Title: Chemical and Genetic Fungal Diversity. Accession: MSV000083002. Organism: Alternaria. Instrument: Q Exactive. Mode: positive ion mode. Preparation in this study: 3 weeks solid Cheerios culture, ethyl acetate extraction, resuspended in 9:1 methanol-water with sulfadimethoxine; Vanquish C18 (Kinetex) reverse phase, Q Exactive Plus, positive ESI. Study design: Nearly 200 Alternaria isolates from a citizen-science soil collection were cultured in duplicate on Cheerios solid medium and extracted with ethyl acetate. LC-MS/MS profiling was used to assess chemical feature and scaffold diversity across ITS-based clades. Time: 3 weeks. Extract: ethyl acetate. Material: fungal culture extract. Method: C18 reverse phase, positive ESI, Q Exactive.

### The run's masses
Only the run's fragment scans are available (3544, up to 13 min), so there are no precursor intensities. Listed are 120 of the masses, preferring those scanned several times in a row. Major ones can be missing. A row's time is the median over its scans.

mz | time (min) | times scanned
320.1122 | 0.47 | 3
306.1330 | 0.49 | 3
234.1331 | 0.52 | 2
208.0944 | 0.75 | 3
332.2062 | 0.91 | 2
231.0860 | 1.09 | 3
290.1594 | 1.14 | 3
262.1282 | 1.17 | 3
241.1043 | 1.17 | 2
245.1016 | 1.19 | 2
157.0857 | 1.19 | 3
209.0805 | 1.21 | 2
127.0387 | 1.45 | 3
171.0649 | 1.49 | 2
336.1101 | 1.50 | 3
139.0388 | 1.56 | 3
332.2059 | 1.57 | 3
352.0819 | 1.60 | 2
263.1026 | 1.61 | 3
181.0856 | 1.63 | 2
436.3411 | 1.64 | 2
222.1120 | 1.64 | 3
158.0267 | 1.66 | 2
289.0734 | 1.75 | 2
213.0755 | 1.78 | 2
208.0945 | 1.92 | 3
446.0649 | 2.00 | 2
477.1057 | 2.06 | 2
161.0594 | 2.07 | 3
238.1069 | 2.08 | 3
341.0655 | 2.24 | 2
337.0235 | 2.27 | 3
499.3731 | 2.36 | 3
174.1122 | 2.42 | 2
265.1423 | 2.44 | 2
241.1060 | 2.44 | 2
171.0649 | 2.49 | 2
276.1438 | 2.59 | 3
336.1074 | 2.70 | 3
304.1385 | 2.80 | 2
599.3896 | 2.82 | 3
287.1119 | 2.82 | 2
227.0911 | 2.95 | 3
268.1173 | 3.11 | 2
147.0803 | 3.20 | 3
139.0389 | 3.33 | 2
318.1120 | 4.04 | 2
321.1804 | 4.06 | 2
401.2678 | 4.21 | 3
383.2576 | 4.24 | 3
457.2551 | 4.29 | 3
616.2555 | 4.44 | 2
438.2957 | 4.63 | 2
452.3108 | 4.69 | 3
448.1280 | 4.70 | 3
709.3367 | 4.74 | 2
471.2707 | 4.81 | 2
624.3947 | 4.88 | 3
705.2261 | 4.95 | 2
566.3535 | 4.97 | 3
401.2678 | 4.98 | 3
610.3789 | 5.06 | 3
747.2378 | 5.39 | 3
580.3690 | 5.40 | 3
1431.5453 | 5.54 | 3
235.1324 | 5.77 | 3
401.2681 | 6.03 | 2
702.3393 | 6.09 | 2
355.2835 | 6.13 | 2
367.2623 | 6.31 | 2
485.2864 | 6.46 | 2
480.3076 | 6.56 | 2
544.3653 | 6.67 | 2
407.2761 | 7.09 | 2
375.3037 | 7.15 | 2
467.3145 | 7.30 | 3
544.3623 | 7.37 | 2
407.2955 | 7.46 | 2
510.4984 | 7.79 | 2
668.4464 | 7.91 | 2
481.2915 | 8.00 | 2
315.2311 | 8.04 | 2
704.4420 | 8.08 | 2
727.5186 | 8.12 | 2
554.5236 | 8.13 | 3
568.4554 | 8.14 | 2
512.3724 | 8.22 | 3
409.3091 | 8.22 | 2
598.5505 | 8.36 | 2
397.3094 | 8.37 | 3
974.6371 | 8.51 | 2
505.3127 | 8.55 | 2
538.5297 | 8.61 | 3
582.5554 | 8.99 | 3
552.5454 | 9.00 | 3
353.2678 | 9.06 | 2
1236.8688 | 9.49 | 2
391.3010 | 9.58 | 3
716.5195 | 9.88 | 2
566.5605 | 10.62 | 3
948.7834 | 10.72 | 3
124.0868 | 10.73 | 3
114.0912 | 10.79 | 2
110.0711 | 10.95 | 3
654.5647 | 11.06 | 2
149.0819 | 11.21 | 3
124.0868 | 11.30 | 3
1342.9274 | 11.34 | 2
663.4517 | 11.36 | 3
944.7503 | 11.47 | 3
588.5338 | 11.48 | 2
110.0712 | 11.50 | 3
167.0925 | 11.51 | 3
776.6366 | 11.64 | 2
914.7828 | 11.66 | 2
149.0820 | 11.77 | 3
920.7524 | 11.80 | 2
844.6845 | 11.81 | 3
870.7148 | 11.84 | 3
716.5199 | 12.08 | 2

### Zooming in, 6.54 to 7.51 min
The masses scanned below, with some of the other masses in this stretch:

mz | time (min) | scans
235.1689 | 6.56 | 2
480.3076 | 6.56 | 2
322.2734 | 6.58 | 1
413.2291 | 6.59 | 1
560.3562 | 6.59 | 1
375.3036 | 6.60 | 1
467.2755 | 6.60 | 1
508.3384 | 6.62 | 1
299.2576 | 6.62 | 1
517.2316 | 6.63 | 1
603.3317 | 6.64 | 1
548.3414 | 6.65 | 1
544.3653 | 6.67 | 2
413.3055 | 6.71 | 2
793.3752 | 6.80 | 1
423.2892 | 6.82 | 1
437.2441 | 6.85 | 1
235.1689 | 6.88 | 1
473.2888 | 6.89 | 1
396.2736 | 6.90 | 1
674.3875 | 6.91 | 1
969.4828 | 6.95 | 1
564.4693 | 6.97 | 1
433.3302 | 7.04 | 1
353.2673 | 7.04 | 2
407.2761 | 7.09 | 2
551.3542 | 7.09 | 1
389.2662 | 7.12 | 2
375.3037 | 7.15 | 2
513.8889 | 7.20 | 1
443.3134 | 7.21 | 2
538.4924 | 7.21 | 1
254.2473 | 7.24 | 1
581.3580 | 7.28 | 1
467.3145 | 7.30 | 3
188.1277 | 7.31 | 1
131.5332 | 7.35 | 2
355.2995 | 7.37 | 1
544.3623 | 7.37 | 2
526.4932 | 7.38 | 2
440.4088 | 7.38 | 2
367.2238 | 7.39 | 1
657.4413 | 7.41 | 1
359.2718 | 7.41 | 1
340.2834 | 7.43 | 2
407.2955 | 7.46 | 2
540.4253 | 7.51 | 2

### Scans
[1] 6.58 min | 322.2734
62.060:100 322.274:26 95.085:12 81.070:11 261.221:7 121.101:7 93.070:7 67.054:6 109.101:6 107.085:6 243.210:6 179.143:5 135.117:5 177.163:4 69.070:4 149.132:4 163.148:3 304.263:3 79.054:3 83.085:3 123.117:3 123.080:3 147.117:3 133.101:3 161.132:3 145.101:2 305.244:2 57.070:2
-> A weak lead: NAE 18:3, C20H35NO2, [M+H]+. Confidence 0.97.
Fragment ions: 322.274 C20H36NO2+ precursor | 261.221 C18H29O+ loss of C2H7NO | 243.210 C18H27+ | 179.143 C12H19O+ loss of C8H17NO | 135.117 C10H15+ loss of C10H21NO2 | 109.101 C8H13+ | 107.085 C8H11+ | 95.085 C7H11+ | 93.070 C7H9+ | 81.070 C6H9+ | 67.054 C5H7+ | 62.060 C2H8NO+

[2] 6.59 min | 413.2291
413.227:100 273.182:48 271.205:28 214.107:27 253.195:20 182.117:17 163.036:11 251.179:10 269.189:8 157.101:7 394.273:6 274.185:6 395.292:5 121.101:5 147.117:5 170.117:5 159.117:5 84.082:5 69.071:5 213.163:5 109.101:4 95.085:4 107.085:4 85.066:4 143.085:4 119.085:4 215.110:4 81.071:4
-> By mass alone: 170.117 C9H16NO2+, 159.117 C12H15+, 157.101 C12H13+, 147.117 C11H15+, 143.085 C11H11+, 119.085 C9H11+, 109.101 C8H13+, 107.085 C8H11+, 95.085 C7H11+. No confident formula. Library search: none.

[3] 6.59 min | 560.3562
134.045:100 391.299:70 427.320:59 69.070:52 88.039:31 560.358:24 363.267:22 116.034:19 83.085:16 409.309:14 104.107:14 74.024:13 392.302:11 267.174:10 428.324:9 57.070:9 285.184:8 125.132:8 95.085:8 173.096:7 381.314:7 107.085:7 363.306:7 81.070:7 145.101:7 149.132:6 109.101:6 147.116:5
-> Likely formula C32H49NO7 ([M+H]+, ion C32H50NO7+). Confidence 0.81.
Fragment ions: 560.358 C32H50NO7+ precursor | 427.320 C28H43O3+ loss of C4H7NO4 | 409.309 C28H41O2+ loss of C4H9NO5 | 391.299 C28H39O+ loss of C4H11NO6 | 381.314 C27H41O+ loss of C5H9NO6 | 363.267 C26H35O+ loss of C6H15NO6 | 285.184 C19H25O2+ | 267.174 C19H23O+ | 173.096 C12H13O+ | 149.132 C11H17+ | 147.116 C11H15+ | 145.101 C11H13+ | 134.045 C4H8NO4+ | 125.132 C9H17+ | 116.034 C4H6NO3+ | 109.101 C8H13+ | 107.085 C8H11+ | 104.107 C5H14NO+ | 95.085 C7H11+ | 88.039 C3H6NO2+ | 83.085 C6H11+ | 81.070 C6H9+ | 74.024 C2H4NO2+ | 69.070 C5H9+ | 57.070 C4H9+

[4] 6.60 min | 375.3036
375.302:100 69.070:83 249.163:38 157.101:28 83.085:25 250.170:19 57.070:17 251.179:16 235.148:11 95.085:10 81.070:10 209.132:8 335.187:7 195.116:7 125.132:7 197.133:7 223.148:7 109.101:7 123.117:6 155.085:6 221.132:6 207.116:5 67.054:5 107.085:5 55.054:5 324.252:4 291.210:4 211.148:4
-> Ranked ion formulas (unconfirmed): C28H39+ 0.89. Assuming C28H39+: fragments: 291.210 C22H27+, 251.179 C19H23+, 249.163 C19H21+, 235.148 C18H19+, 223.148 C17H19+, 221.132 C17H17+, 211.148 C16H19+, 209.132 C16H17+, 207.116 C16H15+, 197.133 C15H17+, 195.116 C15H15+, 157.101 C12H13+, 155.085 C12H11+, 125.132 C9H17+, 123.117 C9H15+, 109.101 C8H13+, 107.085 C8H11+, 95.085 C7H11+, 83.085 C6H11+, 81.070 C6H9+, 69.070 C5H9+, 67.054 C5H7+, 57.070 C4H9+, 55.054 C4H7+. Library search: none.

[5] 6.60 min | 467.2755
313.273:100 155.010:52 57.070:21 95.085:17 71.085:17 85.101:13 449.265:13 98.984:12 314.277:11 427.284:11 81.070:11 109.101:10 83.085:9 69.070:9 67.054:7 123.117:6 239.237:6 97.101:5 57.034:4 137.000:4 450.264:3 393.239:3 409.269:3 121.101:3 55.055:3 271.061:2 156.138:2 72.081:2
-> Tentative composition C22H44O8P+. Confidence 0.68.
Fragment ions: 449.265 C22H42O7P+ loss of H2O | 313.273 C19H37O3+ loss of C3H7O5P | 239.237 C16H31O+ | 155.010 C3H8O5P+ | 123.117 C9H15+ | 109.101 C8H13+ | 98.984 H4O4P+ | 97.101 C7H13+ | 95.085 C7H11+ | 85.101 C6H13+ | 83.085 C6H11+ | 81.070 C6H9+ | 71.085 C5H11+ | 69.070 C5H9+ | 67.054 C5H7+ | 57.070 C4H9+ | 57.034 C3H5O+

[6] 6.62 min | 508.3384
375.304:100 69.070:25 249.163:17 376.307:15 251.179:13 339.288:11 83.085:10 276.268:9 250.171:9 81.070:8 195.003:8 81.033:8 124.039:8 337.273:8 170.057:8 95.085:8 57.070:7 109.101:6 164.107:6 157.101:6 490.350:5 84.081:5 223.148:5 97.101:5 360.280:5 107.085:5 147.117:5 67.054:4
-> Ranked ion formulas (unconfirmed): C25H51NO7P+ 0.57. The first would be C25H50NO7P as [M+H]+. Assuming C25H51NO7P+: assigned product ions: 339.288 C21H39O3+, 337.273 C21H37O3+, 276.268 C19H34N+, 251.179 C19H23+, 249.163 C19H21+, 223.148 C17H19+, 170.057 C4H13NO4P+, 164.107 C10H14NO+, 157.101 C12H13+, 147.117 C11H15+, 124.039 C6H6NO2+, 109.101 C8H13+, 107.085 C8H11+, 97.101 C7H13+, 95.085 C7H11+, 84.081 C5H10N+, 83.085 C6H11+, 81.070 C6H9+, 81.033 C5H5O+, 69.070 C5H9+, 67.054 C5H7+, 57.070 C4H9+. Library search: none.

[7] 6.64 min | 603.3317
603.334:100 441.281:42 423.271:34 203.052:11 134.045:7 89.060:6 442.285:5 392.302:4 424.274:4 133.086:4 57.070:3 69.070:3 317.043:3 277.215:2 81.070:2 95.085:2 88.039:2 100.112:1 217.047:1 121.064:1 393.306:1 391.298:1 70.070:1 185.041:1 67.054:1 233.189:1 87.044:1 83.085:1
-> Likely formula C28H52O12 ([M+Na]+, ion C28H52NaO12+). Confidence 0.93.
Fragment ions: 603.334 C28H52NaO12+ precursor | 441.281 C22H42NaO7+ loss of C6H10O5 | 423.271 C22H40NaO6+ loss of C6H12O6 | 277.215 C18H29O2+ | 203.052 C6H12NaO6+ | 133.086 C6H13O3+ | 95.085 C7H11+ | 89.060 C4H9O2+ | 81.070 C6H9+ | 69.070 C5H9+ | 57.070 C4H9+

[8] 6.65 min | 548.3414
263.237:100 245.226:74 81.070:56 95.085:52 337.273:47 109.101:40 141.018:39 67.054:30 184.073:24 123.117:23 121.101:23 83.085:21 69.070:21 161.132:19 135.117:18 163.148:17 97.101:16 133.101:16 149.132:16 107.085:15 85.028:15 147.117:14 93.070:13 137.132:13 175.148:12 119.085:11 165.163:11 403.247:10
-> Likely formula C27H46O10 ([M+NH4]+, ion C27H50NO10+). Confidence 0.90. Likely class: Fatty Acyls.
Fragment ions: 403.247 C24H35O5+ | 337.273 C21H37O3+ | 263.237 C18H31O+ | 245.226 C18H29+ | 175.148 C13H19+ | 165.163 C12H21+ | 163.148 C12H19+ | 161.132 C12H17+ | 149.132 C11H17+ | 147.117 C11H15+ | 141.018 C6H5O4+ | 137.132 C10H17+ | 135.117 C10H15+ | 133.101 C10H13+ | 123.117 C9H15+ | 119.085 C9H11+ | 109.101 C8H13+ | 107.085 C8H11+ | 97.101 C7H13+ | 95.085 C7H11+ | 93.070 C7H9+ | 85.028 C4H5O2+ | 83.085 C6H11+ | 81.070 C6H9+ | 69.070 C5H9+ | 67.054 C5H7+

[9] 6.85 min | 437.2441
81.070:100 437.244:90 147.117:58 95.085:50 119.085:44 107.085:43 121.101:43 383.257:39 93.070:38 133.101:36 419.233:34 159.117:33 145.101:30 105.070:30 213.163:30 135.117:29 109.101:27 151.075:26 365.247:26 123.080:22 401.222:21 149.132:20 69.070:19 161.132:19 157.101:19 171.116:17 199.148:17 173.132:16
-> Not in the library, but it fragments like terpestacin (CC1=CCC2(C)C(=O)C(=O)C(=C(C)CO)C2CCC(C)C(O)CCC(C)=CCC1) offset by +33.9610 = +Cl -H. Formula C25H37ClO4, [M+H]+. Most simply a chlorinated form, position undetermined. The scaffold is a hypothesis.
Fragment ions: 437.244 C25H38ClO4+ precursor | 419.233 C25H36ClO3+ loss of H2O | 401.222 C25H34ClO2+ loss of 2 H2O | 199.148 C15H19+ | 173.132 C13H17+ | 171.116 C13H15+ | 161.132 C12H17+ | 159.117 C12H15+ | 157.101 C12H13+ | 151.075 C9H11O2+ | 149.132 C11H17+ | 147.117 C11H15+ | 145.101 C11H13+ | 135.117 C10H15+ | 133.101 C10H13+ | 123.080 C8H11O+ | 119.085 C9H11+ | 109.101 C8H13+ | 107.085 C8H11+ | 105.070 C8H9+ | 95.085 C7H11+ | 93.070 C7H9+ | 81.070 C6H9+

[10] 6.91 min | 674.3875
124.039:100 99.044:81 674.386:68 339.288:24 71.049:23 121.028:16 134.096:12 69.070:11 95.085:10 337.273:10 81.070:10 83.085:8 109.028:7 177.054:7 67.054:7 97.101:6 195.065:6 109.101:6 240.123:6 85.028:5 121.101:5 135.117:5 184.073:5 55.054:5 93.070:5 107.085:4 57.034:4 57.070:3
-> By mass alone: 135.117 C10H15+, 134.096 C9H12N+, 124.039 C6H6NO2+, 109.101 C8H13+, 109.028 C6H5O2+, 99.044 C5H7O2+, 97.101 C7H13+, 95.085 C7H11+, 85.028 C4H5O2+, 83.085 C6H11+, 81.070 C6H9+, 71.049 C4H7O+, 69.070 C5H9+, 67.054 C5H7+. Ranked ion formulas (unconfirmed): C37H56NO10+ 0.41; C30H61NO13P+ 0.11. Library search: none.

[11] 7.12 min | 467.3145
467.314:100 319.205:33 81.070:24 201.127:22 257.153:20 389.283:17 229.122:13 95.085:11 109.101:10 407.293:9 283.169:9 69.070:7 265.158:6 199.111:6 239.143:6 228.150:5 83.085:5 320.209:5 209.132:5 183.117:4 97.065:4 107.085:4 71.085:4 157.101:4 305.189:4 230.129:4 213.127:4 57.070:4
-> Composition C30H43O4+; not identified further. Confidence 0.96. Likely class: Steroids and steroid derivatives.
Fragment ions: 467.314 C30H43O4+ precursor | 407.293 C28H39O2+ loss of C2H4O2 | 389.283 C28H37O+ loss of C2H6O3 | 319.205 C23H27O+ loss of C7H16O3 | 305.189 C22H25O+ loss of C8H18O3 | 283.169 C19H23O2+ loss of C11H20O2 | 265.158 C19H21O+ | 257.153 C17H21O2+ | 239.143 C17H19O+ | 230.129 C15H18O2+• | 229.122 C15H17O2+ | 228.150 C16H20O+• | 213.127 C15H17O+ | 209.132 C16H17+ | 201.127 C14H17O+ | 199.111 C14H15O+ | 183.117 C14H15+ | 157.101 C12H13+ | 109.101 C8H13+ | 107.085 C8H11+ | 97.065 C6H9O+ | 95.085 C7H11+ | 83.085 C6H11+ | 81.070 C6H9+ | 71.085 C5H11+ | 69.070 C5H9+ | 57.070 C4H9+

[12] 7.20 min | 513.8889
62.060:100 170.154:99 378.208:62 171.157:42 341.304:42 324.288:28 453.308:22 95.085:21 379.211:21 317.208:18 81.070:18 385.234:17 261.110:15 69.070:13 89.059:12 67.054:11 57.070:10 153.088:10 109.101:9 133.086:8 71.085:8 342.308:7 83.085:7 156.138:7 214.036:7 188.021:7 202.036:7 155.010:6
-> By mass alone: 170.154 C10H20NO+, 156.138 C9H18NO+, 133.086 C6H13O3+, 109.101 C8H13+, 95.085 C7H11+, 89.059 C4H9O2+, 83.085 C6H11+, 81.070 C6H9+, 71.085 C5H11+, 69.070 C5H9+, 67.054 C5H7+, 62.060 C2H8NO+, 57.070 C4H9+. No confident formula. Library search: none.

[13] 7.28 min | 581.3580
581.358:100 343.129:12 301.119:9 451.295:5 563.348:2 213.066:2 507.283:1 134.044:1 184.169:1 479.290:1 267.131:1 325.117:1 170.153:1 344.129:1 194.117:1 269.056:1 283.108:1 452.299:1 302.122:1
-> Neutral losses: H2O to 563.348. Ranked ion formulas (unconfirmed): C34H49N2O6+ 0.82. Assuming C34H49N2O6+: fragments: 563.348 C34H47N2O5+, 507.283 C30H39N2O5+, 479.290 C29H39N2O4+, 451.295 C28H39N2O3+, 343.129 C18H19N2O5+, 325.117 C18H17N2O4+, 301.119 C16H17N2O4+, 283.108 C16H15N2O3+, 269.056 C14H9N2O4+, 213.066 C12H9N2O2+, 194.117 C11H16NO2+, 184.169 C11H22NO+, 170.153 C10H20NO+, 134.044 C4H8NO4+. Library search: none.

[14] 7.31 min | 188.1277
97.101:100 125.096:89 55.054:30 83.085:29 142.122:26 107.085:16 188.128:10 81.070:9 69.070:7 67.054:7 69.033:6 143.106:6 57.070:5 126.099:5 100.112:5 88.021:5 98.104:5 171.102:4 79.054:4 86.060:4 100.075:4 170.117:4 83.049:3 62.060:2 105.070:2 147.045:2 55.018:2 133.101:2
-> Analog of Azelaic acid (O=C(O)CCCCCCCC(=O)O); mass difference -0.9840, +HN -O. Likely C9H17NO3, observed as [M+H]+. Probably O replaced by NH (such as acid to amide); the site is not known. Treat the relationship as a lead only.
Fragment ions: 188.128 C9H18NO3+ precursor | 171.102 C9H15O3+ loss of NH3 | 170.117 C9H16NO2+ loss of H2O | 143.106 C8H15O2+ loss of CH3NO | 142.122 C8H16NO+ loss of CH2O2 | 125.096 C8H13O+ loss of CH5NO2 | 107.085 C8H11+ | 100.112 C6H14N+ loss of C3H4O3 | 97.101 C7H13+ loss of C2H5NO3 | 86.060 C4H8NO+ loss of C5H10O2 | 83.085 C6H11+ loss of C3H7NO3 | 83.049 C5H7O+ loss of C4H11NO2 | 81.070 C6H9+ loss of C3H9NO3 | 79.054 C6H7+ | 69.070 C5H9+ loss of C4H9NO3 | 69.033 C4H5O+ loss of C5H13NO2 | 67.054 C5H7+ loss of C4H11NO3 | 55.054 C4H7+ loss of C5H11NO3 | 55.018 C3H3O+ loss of C6H15NO2

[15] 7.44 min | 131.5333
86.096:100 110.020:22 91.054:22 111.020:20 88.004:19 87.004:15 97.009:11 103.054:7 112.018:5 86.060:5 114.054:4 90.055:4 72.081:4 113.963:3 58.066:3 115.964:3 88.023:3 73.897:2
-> No confident formula. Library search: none.

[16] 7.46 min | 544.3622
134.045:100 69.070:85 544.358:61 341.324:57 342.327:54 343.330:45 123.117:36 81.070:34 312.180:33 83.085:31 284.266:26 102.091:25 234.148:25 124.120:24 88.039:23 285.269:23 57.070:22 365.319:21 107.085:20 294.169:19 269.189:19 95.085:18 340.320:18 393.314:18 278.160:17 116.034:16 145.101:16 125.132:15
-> By mass alone: 145.101 C11H13+, 125.132 C9H17+, 123.117 C9H15+, 116.034 C4H6NO3+, 107.085 C8H11+, 102.091 C5H12NO+, 95.085 C7H11+, 88.039 C3H6NO2+, 83.085 C6H11+, 81.070 C6H9+, 69.070 C5H9+, 57.070 C4H9+. No confident formula. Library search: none.

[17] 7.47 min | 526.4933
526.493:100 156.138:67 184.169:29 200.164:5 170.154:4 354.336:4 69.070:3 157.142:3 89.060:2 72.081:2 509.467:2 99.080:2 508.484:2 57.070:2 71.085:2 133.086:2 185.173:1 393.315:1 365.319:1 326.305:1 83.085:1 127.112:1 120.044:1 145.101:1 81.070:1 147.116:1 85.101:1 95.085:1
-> Tentative composition C31H64N3O3+. A better scan would help confirm this. Confidence 0.66.
Fragment ions: 526.493 C31H64N3O3+ precursor | 354.336 C22H44NO2+ loss of C9H20N2O | 200.164 C11H22NO2+ | 184.169 C11H22NO+ | 170.154 C10H20NO+ | 156.138 C9H18NO+ | 69.070 C5H9+

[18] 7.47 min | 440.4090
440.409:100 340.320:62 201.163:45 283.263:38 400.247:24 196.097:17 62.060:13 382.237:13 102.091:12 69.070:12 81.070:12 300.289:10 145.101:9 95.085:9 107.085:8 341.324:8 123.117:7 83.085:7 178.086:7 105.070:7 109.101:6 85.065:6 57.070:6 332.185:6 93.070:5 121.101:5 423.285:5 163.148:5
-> Tentative composition C27H54NO3+. Confidence 0.56.
Fragment ions: 440.409 C27H54NO3+ precursor | 340.320 C21H42NO2+ loss of C6H12O | 300.289 C18H38NO2+ loss of C9H16O | 283.263 C18H35O2+ loss of C9H19NO | 201.163 C15H21+ | 163.148 C12H19+ | 145.101 C11H13+ | 123.117 C9H15+ | 109.101 C8H13+ | 107.085 C8H11+ | 105.070 C8H9+ | 102.091 C5H12NO+ | 95.085 C7H11+ | 93.070 C7H9+ | 85.065 C5H9O+ | 83.085 C6H11+ | 81.070 C6H9+ | 69.070 C5H9+ | 62.060 C2H8NO+ | 57.070 C4H9+
Possible structures for C27H53NO3 [M+H]+ (probability): CCCCCCCCCCCCCCCC(=O)OCCN1C(C)(C)CC(O)CC1(C)C (in silico) 14% | other 86%

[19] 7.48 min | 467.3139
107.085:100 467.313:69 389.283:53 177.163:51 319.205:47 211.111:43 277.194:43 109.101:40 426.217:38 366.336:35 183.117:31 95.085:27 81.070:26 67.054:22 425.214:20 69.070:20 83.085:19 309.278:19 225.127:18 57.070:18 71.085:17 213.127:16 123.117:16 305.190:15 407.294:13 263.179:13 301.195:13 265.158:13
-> Neutral losses: C2H4O2 to 407.294. By mass alone: 123.117 C9H15+, 109.101 C8H13+, 107.085 C8H11+, 95.085 C7H11+, 83.085 C6H11+, 81.070 C6H9+, 71.085 C5H11+, 69.070 C5H9+, 67.054 C5H7+, 57.070 C4H9+. No confident formula. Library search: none.

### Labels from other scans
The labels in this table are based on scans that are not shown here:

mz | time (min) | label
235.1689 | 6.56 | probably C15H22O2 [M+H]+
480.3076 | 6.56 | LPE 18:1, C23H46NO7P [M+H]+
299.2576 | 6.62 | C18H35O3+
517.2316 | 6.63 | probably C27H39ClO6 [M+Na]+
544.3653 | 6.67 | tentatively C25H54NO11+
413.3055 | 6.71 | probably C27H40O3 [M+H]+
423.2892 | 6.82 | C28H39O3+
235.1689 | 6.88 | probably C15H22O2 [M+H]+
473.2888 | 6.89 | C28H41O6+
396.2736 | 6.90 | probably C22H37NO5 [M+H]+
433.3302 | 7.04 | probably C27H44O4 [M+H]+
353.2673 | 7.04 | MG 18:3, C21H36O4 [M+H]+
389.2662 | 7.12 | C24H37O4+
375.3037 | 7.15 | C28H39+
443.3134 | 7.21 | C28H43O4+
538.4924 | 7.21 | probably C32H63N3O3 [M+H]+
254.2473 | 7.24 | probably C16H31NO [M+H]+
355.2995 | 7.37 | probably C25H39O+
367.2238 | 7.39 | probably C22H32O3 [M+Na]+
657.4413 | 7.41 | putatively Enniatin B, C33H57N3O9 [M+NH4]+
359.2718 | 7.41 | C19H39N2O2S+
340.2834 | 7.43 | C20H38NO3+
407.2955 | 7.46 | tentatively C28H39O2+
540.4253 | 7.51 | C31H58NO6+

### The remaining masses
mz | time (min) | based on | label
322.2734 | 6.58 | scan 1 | tentatively NAE 18:3, C20H35NO2 [M+H]+
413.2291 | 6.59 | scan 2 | unknown
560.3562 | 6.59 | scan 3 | probably C32H49NO7 [M+H]+
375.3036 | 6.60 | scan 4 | unknown
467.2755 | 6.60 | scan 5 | tentatively C22H44O8P+
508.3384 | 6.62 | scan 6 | unknown
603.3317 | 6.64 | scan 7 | probably C28H52O12 [M+Na]+
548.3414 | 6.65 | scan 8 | probably C27H46O10 [M+NH4]+
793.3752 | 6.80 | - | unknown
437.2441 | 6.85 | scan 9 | probably C25H37ClO4 [M+H]+
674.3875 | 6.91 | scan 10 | unknown
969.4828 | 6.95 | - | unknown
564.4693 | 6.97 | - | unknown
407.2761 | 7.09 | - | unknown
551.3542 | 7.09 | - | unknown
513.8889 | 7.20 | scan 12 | unknown
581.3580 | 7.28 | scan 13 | unknown
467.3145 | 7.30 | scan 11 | C30H43O4+
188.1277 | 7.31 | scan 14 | probably C9H17NO3 [M+H]+
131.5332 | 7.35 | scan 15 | unknown
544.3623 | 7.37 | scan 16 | unknown
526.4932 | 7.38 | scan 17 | tentatively C31H64N3O3+
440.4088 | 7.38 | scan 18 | tentatively C27H54NO3+